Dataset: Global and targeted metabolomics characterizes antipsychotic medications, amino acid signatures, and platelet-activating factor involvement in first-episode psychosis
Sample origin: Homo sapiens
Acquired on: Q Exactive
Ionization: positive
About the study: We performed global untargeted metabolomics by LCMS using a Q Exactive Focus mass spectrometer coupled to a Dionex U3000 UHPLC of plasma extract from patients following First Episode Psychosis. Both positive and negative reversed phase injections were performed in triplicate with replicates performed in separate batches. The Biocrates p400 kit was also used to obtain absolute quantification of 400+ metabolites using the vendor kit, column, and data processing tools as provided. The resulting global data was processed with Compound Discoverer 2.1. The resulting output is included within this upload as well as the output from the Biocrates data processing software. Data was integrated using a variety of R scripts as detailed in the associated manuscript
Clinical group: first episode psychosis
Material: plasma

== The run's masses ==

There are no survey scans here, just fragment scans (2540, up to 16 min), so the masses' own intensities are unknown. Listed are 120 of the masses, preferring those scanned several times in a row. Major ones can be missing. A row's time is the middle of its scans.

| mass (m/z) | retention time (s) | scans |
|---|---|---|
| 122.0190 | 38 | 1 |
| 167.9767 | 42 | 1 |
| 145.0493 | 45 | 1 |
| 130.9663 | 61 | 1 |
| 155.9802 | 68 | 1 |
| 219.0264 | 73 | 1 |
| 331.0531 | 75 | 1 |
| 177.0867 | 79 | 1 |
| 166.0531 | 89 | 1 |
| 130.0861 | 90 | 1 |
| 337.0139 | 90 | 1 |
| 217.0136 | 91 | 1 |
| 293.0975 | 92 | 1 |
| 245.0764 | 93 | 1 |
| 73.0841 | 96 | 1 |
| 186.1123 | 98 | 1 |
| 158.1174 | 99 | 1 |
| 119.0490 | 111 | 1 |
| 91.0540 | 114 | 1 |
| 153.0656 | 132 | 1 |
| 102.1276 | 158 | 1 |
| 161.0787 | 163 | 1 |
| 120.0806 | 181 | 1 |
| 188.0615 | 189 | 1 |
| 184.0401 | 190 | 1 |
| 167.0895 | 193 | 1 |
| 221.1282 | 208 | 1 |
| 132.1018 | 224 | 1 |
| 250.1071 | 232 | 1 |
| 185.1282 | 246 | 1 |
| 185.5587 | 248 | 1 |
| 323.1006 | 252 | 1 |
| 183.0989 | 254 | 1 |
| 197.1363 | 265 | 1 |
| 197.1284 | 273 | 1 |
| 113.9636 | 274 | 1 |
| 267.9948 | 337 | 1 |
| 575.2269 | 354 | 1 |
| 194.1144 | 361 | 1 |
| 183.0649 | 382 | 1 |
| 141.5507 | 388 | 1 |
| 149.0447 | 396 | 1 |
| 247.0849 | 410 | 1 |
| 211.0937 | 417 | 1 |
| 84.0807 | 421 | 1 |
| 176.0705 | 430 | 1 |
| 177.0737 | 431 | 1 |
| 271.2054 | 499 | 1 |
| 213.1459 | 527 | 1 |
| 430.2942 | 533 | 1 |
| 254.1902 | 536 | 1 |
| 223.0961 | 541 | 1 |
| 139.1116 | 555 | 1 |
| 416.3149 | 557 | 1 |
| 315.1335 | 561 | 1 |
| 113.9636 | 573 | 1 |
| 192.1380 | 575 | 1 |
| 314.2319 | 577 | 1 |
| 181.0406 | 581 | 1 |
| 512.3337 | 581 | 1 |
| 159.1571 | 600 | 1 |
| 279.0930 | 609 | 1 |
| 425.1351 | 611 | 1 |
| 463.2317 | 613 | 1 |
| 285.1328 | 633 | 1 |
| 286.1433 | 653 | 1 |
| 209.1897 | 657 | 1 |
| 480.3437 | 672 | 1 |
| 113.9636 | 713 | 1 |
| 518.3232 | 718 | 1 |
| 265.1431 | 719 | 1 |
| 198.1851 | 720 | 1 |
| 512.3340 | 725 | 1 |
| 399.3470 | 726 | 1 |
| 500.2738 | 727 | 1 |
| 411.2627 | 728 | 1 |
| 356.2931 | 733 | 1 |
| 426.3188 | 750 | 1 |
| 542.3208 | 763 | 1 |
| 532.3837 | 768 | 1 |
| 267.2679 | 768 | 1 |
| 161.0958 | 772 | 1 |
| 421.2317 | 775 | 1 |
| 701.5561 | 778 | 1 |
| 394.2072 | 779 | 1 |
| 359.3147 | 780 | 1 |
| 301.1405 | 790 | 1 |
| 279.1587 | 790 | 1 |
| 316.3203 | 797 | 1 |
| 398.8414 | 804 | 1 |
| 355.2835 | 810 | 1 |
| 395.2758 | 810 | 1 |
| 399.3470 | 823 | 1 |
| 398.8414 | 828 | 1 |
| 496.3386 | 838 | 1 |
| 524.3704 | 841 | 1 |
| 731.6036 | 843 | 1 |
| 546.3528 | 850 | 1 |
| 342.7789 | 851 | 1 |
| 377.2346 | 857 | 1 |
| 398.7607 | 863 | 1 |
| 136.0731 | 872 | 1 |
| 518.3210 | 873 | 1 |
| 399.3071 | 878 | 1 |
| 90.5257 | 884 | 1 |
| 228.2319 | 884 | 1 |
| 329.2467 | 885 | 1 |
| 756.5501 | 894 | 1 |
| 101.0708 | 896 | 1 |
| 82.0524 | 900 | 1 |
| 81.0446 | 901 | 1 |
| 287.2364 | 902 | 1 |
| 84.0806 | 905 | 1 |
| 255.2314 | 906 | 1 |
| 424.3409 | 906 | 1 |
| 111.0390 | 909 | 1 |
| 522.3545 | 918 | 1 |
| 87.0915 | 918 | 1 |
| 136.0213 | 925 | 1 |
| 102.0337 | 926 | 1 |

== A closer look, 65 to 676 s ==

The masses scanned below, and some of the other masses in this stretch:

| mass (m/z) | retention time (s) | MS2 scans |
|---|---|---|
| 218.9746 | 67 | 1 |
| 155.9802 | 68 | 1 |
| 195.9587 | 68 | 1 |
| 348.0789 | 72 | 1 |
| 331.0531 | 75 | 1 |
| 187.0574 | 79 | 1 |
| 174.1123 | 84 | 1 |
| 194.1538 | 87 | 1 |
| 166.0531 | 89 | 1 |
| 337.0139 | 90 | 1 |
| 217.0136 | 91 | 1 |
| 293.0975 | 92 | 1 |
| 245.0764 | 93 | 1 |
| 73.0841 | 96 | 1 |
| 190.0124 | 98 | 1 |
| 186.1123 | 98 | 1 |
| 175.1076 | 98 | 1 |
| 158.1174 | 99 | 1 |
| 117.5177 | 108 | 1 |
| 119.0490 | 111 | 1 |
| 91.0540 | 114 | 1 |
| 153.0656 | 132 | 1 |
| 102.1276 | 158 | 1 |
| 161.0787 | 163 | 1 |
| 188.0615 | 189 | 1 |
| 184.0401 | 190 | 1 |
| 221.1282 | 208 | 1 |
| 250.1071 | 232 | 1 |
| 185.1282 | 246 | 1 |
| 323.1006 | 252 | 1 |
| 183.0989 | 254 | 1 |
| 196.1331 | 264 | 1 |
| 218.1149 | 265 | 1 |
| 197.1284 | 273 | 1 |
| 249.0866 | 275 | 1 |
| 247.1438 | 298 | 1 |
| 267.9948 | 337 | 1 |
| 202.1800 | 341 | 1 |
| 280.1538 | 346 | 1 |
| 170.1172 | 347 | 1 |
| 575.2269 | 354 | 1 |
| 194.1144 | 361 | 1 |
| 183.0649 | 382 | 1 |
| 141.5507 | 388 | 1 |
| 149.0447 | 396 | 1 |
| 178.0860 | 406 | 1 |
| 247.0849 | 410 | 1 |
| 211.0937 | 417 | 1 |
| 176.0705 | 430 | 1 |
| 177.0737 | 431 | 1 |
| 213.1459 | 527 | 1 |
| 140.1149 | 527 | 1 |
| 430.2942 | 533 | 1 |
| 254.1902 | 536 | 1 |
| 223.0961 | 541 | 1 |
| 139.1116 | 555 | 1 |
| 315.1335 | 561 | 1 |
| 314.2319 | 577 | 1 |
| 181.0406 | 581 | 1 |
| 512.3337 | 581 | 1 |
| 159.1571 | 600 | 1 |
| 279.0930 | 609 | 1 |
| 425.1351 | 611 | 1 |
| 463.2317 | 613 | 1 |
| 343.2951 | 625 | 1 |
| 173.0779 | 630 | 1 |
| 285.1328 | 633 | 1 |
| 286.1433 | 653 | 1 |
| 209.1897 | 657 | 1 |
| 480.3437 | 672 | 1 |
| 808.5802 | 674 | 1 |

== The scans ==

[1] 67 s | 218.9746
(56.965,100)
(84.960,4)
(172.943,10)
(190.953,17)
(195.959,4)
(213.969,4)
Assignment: Reads as inorganic or metal-containing ion.

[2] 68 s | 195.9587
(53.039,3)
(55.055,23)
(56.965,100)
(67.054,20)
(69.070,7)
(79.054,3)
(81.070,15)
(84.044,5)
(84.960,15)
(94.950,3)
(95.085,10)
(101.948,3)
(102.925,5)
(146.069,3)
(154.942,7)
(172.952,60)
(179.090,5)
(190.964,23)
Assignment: Reads as inorganic or metal-containing ion.

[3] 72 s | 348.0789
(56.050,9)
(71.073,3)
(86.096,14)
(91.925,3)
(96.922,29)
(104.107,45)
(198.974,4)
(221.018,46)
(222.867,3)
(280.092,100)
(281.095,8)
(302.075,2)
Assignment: Level 4: C16H14FN3O3S | [M+H]+.
Peak formulas, by exact mass: m/z 56.050 C3H6N+; m/z 221.018 C10H6FN2OS+ (loss of C6H9NO2)

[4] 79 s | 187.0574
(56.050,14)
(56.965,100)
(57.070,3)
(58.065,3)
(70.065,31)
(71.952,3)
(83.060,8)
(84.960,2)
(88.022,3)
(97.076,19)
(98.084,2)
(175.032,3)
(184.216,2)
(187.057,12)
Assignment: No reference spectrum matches. No confident formula. Small ions: 83.060 C4H7N2+, 56.050 C3H6N+.

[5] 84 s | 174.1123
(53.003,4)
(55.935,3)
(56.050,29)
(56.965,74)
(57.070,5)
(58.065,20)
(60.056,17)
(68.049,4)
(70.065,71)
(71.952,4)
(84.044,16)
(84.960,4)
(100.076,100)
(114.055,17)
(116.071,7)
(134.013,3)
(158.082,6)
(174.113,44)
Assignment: Likely formula C8H15NO3 ([M+H]+, ion C8H16NO3+).
Peak formulas, by exact mass: m/z 53.003 C3HO+; m/z 56.050 C3H6N+ (loss of C5H10O3); m/z 57.070 C4H9+ (loss of C4H7NO3); m/z 58.065 C3H8N+ (loss of C5H8O3); m/z 70.065 C4H8N+ (loss of C4H8O3); m/z 84.044 C4H6NO+ (loss of C4H10O2); m/z 100.076 C5H10NO+ (loss of C3H6O2); m/z 114.055 C5H8NO2+ (loss of C3H8O); m/z 116.071 C5H10NO2+ (loss of C3H6O); m/z 158.082 C7H12NO3+ (loss of CH4); m/z 174.113 C8H16NO3+ precursor
Chance of each structure for C8H15NO3 [M+H]+: ethyl 2-morpholin-4-ylacetate, CCOC(=O)CN1CCOCC1 0.06; methyl 3-morpholin-4-ylpropanoate, COC(=O)CCN1CCOCC1 0.05; something else 0.89

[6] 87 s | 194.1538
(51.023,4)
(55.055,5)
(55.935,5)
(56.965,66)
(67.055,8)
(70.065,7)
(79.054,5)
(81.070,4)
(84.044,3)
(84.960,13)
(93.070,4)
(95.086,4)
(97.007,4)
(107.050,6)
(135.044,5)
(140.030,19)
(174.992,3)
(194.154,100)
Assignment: Ion formula probably C12H20NO+. A better scan would help confirm this.

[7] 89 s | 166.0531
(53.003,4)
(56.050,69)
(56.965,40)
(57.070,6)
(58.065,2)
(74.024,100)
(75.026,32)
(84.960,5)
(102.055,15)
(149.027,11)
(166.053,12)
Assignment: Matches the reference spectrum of Methionine sulfoxide. Formula C5H11NO3S, ion [M+H]+, structure C[S+]([O-])CCC(N)C(=O)O.
Peak formulas, by exact mass: m/z 56.050 C3H6N+ (loss of C2H6O3S); m/z 58.065 C3H8N+ (loss of C2H4O3S); m/z 74.024 C2H4NO2+ (loss of C3H8OS); m/z 102.055 C4H8NO2+ (*CCC(N)C(=O)O); m/z 149.027 C5H9O3S+ (loss of NH3); m/z 166.053 C5H12NO3S+ precursor

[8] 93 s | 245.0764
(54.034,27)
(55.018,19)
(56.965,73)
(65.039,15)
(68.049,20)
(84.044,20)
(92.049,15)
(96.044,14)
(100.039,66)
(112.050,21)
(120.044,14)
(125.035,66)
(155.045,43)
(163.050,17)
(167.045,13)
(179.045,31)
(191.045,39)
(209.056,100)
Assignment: Tentatively Pseudouridine, O=c1[nH]cc(C2OC(CO)C(O)C2O)c(=O)[nH]1 (C9H12N2O6, [M+H]+).
Peak formulas, by exact mass: m/z 54.034 C3H4N+ (loss of C6H9NO6); m/z 55.018 C3H3O+ (loss of C6H10N2O5); m/z 65.039 C5H5+ (loss of C4H8N2O6); m/z 68.049 C4H6N+ (loss of C5H7NO6); m/z 84.044 C4H6NO+ (loss of C5H7NO5); m/z 92.049 C6H6N+ (loss of C3H7NO6); m/z 96.044 C5H6NO+ (loss of C4H7NO5); m/z 100.039 C4H6NO2+ (loss of C5H7NO4); m/z 120.044 C7H6NO+ (loss of C2H7NO5); m/z 125.035 C5H5N2O2+ (loss of C4H8O4); m/z 155.045 C6H7N2O3+ (loss of C3H6O3); m/z 163.050 C8H7N2O2+; m/z 167.045 C7H7N2O3+ (loss of C2H6O3); m/z 179.045 C8H7N2O3+; m/z 191.045 C9H7N2O3+ (loss of 3 H2O); m/z 209.056 C9H9N2O4+ (loss of 2 H2O)
Chance of each structure for C9H12N2O6 [M+H]+: Pseudouridine, O=c1[nH]cc(C2OC(CO)C(O)C2O)c(=O)[nH]1 0.67; O=c1[nH]c(=O)c(C2NC(CO)C(O)C2O)co1 0.07; 5-(3,4,5-trihydroxyoxan-2-yl)-1H-pyrimidine-2,4-dione, O=c1[nH]cc(C2OCC(O)C(O)C2O)c(=O)[nH]1 0.07; O=c1[nH]cc(C2(O)CC(O)C(CO)O2)c(=O)[nH]1 0.04; something else 0.15

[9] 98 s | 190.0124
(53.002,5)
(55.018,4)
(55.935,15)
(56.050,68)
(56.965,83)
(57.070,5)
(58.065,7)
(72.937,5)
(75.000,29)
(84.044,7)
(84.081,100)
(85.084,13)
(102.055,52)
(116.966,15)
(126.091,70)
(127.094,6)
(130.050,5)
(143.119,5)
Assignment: Ion formula C5H5KN5O+; adduct and structure open. This ion alone may not settle the call. Much of the strong signal is not assigned to this ion.

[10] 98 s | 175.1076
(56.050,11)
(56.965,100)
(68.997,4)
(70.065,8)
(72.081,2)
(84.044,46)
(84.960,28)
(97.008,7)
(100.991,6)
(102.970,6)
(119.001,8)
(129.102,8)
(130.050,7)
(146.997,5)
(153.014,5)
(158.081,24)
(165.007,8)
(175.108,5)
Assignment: Ion formula C7H15N2O3+; adduct and structure open. Much of the strong signal is not assigned to this ion.

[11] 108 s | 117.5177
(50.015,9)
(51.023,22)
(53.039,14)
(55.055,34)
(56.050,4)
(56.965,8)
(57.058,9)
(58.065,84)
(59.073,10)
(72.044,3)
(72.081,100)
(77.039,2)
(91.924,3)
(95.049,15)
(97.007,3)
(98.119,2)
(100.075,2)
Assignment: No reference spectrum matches. No confident formula.

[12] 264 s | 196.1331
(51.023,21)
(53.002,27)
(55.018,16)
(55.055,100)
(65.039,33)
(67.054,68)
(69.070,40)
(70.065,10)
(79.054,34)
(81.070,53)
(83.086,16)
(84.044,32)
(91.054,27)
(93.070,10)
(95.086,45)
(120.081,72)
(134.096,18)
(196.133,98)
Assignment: Ion formula C11H18NO2+; adduct and structure open.
Peak formulas, by exact mass: m/z 51.023 C4H3+ (loss of C7H15NO2); m/z 53.002 C3HO+ (loss of C8H17NO); m/z 55.018 C3H3O+ (loss of C8H15NO); m/z 55.055 C4H7+ (loss of C7H11NO2); m/z 65.039 C5H5+ (loss of C6H13NO2); m/z 67.054 C5H7+ (loss of C6H11NO2); m/z 69.070 C5H9+ (loss of C6H9NO2); m/z 70.065 C4H8N+ (loss of C7H10O2); m/z 79.054 C6H7+ (loss of C5H11NO2); m/z 81.070 C6H9+ (loss of C5H9NO2); m/z 83.086 C6H11+ (loss of C5H7NO2); m/z 84.044 C4H6NO+ (loss of C7H12O); m/z 91.054 C7H7+ (loss of C4H11NO2); m/z 93.070 C7H9+ (loss of C4H9NO2); m/z 95.086 C7H11+ (loss of C4H7NO2); m/z 120.081 C8H10N+ (loss of C3H8O2); m/z 134.096 C9H12N+ (loss of C2H6O2); m/z 196.133 C11H18NO2+ precursor

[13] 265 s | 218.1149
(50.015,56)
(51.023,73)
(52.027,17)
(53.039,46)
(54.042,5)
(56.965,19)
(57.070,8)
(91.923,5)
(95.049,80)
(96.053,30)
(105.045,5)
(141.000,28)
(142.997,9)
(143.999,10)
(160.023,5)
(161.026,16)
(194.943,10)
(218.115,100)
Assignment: Ion formula C11H17NNaO2+; adduct and structure open. This ion alone may not settle the call.
Peak formulas, by exact mass: m/z 50.015 C4H2+•; m/z 51.023 C4H3+ (loss of C7H14NNaO2); m/z 53.039 C4H5+ (loss of C7H12NNaO2); m/z 57.070 C4H9+ (loss of C7H8NNaO2); m/z 95.049 C6H7O+ (loss of C5H10NNaO); m/z 218.115 C11H17NNaO2+ precursor

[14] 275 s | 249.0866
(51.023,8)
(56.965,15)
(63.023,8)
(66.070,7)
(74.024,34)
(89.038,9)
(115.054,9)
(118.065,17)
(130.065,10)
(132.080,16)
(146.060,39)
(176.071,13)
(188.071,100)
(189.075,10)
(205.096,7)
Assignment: Likely formula C12H12N2O4 ([M+H]+, ion C12H13N2O4+).
Peak formulas, by exact mass: m/z 51.023 C4H3+ (loss of C8H10N2O4); m/z 63.023 C5H3+ (loss of C7H10N2O4); m/z 74.024 C2H4NO2+ (loss of C10H9NO2); m/z 89.038 C7H5+ (loss of C5H8N2O4); m/z 115.054 C9H7+ (loss of C3H6N2O4); m/z 118.065 C8H8N+ (loss of C4H5NO4); m/z 130.065 C9H8N+ (loss of C3H5NO4); m/z 132.080 C9H10N+ (loss of C3H3NO4); m/z 146.060 C9H8NO+ (loss of C3H5NO3); m/z 176.071 C10H10NO2+ (loss of C2H3NO2); m/z 188.071 C11H10NO2+ (loss of CH3NO2); m/z 205.096 C11H13N2O2+ (loss of CO2)

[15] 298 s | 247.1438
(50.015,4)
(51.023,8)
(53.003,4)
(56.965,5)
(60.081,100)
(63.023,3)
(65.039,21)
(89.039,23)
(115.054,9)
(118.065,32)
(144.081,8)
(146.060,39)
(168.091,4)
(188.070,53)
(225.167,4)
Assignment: Tentative: Hypaphorine (C14H18N2O2, [M+H]+), c1(CC(C(=O)[O-])[N+](C)(C)C)c[nH]c2ccccc12, or a close isomer.
Peak formulas, by exact mass: m/z 60.081 C3H10N+ (loss of C11H9NO2); m/z 115.054 C9H7+ (loss of C5H12N2O2); m/z 118.065 C8H8N+ (loss of C6H11NO2); m/z 144.081 C10H10N+ (loss of C4H9NO2); m/z 146.060 C9H8NO+ (loss of C5H11NO); m/z 188.070 C11H10NO2+ (loss of C3H9N)

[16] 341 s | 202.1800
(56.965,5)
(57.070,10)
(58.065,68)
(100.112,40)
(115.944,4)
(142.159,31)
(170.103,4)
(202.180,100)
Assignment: Ion formula C11H24NO2+; adduct and structure open.
Peak formulas, by exact mass: m/z 57.070 C4H9+ (loss of C7H15NO2); m/z 58.065 C3H8N+ (loss of C8H16O2); m/z 100.112 C6H14N+ (loss of C5H10O2); m/z 142.159 C9H20N+ (loss of C2H4O2); m/z 202.180 C11H24NO2+ precursor

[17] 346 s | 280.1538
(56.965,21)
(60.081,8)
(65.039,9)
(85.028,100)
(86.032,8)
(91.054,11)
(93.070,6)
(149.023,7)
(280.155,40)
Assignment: Ion formula C15H22NO4+; adduct and structure open. Likely class: Fatty Acyls.
Peak formulas, by exact mass: m/z 60.081 C3H10N+; m/z 65.039 C5H5+; m/z 85.028 C4H5O2+ (loss of C11H17NO2); m/z 91.054 C7H7+ (loss of C8H15NO4); m/z 93.070 C7H9+ (loss of C8H13NO4); m/z 149.023 C8H5O3+ (loss of C7H17NO); m/z 280.155 C15H22NO4+ precursor

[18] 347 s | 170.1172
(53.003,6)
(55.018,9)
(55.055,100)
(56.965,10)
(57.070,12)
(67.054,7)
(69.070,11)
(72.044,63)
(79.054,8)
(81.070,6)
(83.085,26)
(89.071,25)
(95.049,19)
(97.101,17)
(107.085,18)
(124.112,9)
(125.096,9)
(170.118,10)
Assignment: Ion formula C9H16NO2+; adduct and structure open.
Peak formulas, by exact mass: m/z 53.003 C3HO+ (loss of C6H15NO); m/z 55.018 C3H3O+ (loss of C6H13NO); m/z 55.055 C4H7+ (loss of C5H9NO2); m/z 57.070 C4H9+ (loss of C5H7NO2); m/z 67.054 C5H7+ (loss of C4H9NO2); m/z 69.070 C5H9+ (loss of C4H7NO2); m/z 72.044 C3H6NO+ (loss of C6H10O); m/z 79.054 C6H7+ (loss of C3H9NO2); m/z 81.070 C6H9+ (loss of C3H7NO2); m/z 83.085 C6H11+ (loss of C3H5NO2); m/z 95.049 C6H7O+ (loss of C3H9NO); m/z 97.101 C7H13+ (loss of C2H3NO2); m/z 107.085 C8H11+ (loss of CH5NO2); m/z 124.112 C8H14N+ (loss of CH2O2); m/z 125.096 C8H13O+ (loss of CH3NO); m/z 170.118 C9H16NO2+ precursor

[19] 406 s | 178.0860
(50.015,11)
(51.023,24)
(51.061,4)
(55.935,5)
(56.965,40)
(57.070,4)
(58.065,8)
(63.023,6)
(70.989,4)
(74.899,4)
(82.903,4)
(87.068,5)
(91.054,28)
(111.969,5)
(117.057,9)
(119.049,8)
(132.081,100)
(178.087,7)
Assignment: Likely formula C10H11NO2 ([M+H]+, ion C10H12NO2+).
Peak formulas, by exact mass: m/z 50.015 C4H2+•; m/z 51.023 C4H3+ (loss of C6H9NO2); m/z 57.070 C4H9+ (loss of C6H3NO2); m/z 58.065 C3H8N+ (loss of C7H4O2); m/z 63.023 C5H3+ (loss of C5H9NO2); m/z 91.054 C7H7+ (loss of C3H5NO2); m/z 119.049 C8H7O+ (loss of C2H5NO); m/z 132.081 C9H10N+ (loss of CH2O2); m/z 178.087 C10H12NO2+ precursor

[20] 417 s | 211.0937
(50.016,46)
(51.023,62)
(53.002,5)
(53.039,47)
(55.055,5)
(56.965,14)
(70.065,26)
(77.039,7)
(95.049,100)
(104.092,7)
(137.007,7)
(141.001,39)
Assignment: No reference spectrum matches. No confident formula. Small ions: 70.065 C4H8N+, 53.039 C4H5+. Possible markers: 70.065 (proline immonium).

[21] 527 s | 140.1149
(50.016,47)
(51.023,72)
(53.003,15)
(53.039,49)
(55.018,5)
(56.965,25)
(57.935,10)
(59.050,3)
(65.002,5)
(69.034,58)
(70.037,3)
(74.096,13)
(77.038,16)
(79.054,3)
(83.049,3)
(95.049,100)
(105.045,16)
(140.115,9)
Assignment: Ion formula probably C9H15O+. The selected precursor is its M+1 isotope peak.

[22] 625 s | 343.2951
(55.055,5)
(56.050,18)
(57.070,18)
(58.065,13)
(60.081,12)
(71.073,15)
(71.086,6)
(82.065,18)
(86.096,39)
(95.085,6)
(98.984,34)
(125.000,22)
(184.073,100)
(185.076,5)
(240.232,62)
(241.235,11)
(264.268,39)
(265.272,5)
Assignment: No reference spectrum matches. No confident formula. Small ions: 95.085 C7H11+, 86.096 C5H12N+, 82.065 C5H8N+, 71.086 C5H11+, 60.081 C3H10N+, 58.065 C3H8N+, 57.070 C4H9+, 56.050 C3H6N+, 55.055 C4H7+.

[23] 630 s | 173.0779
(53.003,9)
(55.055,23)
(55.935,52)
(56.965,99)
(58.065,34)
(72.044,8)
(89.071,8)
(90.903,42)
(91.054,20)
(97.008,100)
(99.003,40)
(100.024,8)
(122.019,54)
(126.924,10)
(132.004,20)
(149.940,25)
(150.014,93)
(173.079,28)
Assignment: Ion formula probably C6H14NaO4+. The call may need more than this one scan. Much of the strong signal is not assigned to this ion.

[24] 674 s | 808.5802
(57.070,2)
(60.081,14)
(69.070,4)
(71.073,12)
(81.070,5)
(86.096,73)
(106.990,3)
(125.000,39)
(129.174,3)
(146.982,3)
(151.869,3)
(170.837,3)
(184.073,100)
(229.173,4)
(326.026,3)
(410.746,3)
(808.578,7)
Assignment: Ion formula probably C44H84NNaO8P+.
Peak formulas, by exact mass: m/z 60.081 C3H10N+; m/z 81.070 C6H9+; m/z 86.096 C5H12N+; m/z 808.578 C44H84NNaO8P+ precursor

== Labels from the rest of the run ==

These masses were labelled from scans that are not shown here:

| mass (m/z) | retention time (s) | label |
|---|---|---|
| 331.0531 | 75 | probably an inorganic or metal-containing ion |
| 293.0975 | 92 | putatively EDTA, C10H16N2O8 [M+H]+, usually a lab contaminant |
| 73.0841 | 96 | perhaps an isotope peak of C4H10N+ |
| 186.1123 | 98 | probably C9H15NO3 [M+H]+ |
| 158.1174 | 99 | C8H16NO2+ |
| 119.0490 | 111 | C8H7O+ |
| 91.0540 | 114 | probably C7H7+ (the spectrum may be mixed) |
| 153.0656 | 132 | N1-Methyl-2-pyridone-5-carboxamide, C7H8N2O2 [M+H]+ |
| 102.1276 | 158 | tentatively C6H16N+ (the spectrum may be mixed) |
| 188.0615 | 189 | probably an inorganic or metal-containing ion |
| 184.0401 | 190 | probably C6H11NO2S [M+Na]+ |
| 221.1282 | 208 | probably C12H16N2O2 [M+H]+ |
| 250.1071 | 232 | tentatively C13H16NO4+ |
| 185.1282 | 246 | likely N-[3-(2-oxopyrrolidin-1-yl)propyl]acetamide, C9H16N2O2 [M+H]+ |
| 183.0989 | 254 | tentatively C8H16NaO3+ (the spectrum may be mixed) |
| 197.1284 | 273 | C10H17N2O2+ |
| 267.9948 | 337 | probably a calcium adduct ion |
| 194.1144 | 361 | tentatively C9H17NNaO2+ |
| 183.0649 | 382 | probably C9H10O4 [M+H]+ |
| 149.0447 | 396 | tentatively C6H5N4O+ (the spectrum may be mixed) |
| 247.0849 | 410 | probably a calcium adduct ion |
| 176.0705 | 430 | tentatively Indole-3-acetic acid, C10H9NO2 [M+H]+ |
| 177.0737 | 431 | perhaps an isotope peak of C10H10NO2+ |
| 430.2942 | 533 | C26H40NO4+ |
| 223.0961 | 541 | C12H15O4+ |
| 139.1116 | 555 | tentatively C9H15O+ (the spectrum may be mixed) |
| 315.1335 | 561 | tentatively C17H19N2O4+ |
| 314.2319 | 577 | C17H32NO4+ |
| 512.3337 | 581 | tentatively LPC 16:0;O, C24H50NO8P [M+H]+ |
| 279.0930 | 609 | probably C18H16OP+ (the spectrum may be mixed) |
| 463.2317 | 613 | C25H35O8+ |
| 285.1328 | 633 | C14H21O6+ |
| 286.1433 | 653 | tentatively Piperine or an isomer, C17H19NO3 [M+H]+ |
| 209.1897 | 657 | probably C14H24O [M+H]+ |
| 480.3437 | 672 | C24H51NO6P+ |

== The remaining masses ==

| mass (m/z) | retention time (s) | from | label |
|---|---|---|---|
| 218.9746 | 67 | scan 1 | probably an inorganic or metal-containing ion |
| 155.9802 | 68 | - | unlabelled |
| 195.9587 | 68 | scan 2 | probably an inorganic or metal-containing ion |
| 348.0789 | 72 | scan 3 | probably C16H14FN3O3S [M+H]+ |
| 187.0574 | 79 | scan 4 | unlabelled |
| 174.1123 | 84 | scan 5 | probably C8H15NO3 [M+H]+ |
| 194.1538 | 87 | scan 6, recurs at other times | tentatively C12H20NO+ (perhaps background, or a peak's tail) |
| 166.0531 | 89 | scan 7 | putatively Methionine sulfoxide, C5H11NO3S [M+H]+ |
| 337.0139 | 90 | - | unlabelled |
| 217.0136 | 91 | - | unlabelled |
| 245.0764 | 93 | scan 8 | tentatively Pseudouridine, C9H12N2O6 [M+H]+ |
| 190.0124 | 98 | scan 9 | probably C5H5KN5O+ (the spectrum may be mixed) |
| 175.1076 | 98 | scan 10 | probably C7H15N2O3+ (the spectrum may be mixed) |
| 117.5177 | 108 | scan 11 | unlabelled |
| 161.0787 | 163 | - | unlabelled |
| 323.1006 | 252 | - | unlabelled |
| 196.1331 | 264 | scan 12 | C11H18NO2+ |
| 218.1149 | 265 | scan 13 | probably C11H17NNaO2+ |
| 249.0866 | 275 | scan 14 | probably C12H12N2O4 [M+H]+ |
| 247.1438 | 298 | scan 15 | tentatively Hypaphorine or an isomer, C14H18N2O2 [M+H]+ |
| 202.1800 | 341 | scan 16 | C11H24NO2+ |
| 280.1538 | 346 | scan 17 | C15H22NO4+ |
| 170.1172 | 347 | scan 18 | C9H16NO2+ |
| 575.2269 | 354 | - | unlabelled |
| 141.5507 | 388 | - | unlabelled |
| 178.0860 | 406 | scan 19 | probably C10H11NO2 [M+H]+ |
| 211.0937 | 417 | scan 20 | unlabelled |
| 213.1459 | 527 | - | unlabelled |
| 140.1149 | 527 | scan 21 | perhaps an isotope peak of C9H15O+ |
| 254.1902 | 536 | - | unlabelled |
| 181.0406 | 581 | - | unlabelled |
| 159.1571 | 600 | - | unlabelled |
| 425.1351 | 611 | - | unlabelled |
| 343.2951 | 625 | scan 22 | unlabelled |
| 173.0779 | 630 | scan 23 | tentatively C6H14NaO4+ (the spectrum may be mixed) |
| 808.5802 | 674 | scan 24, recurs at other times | tentatively C44H84NNaO8P+ (perhaps background, or a peak's tail) |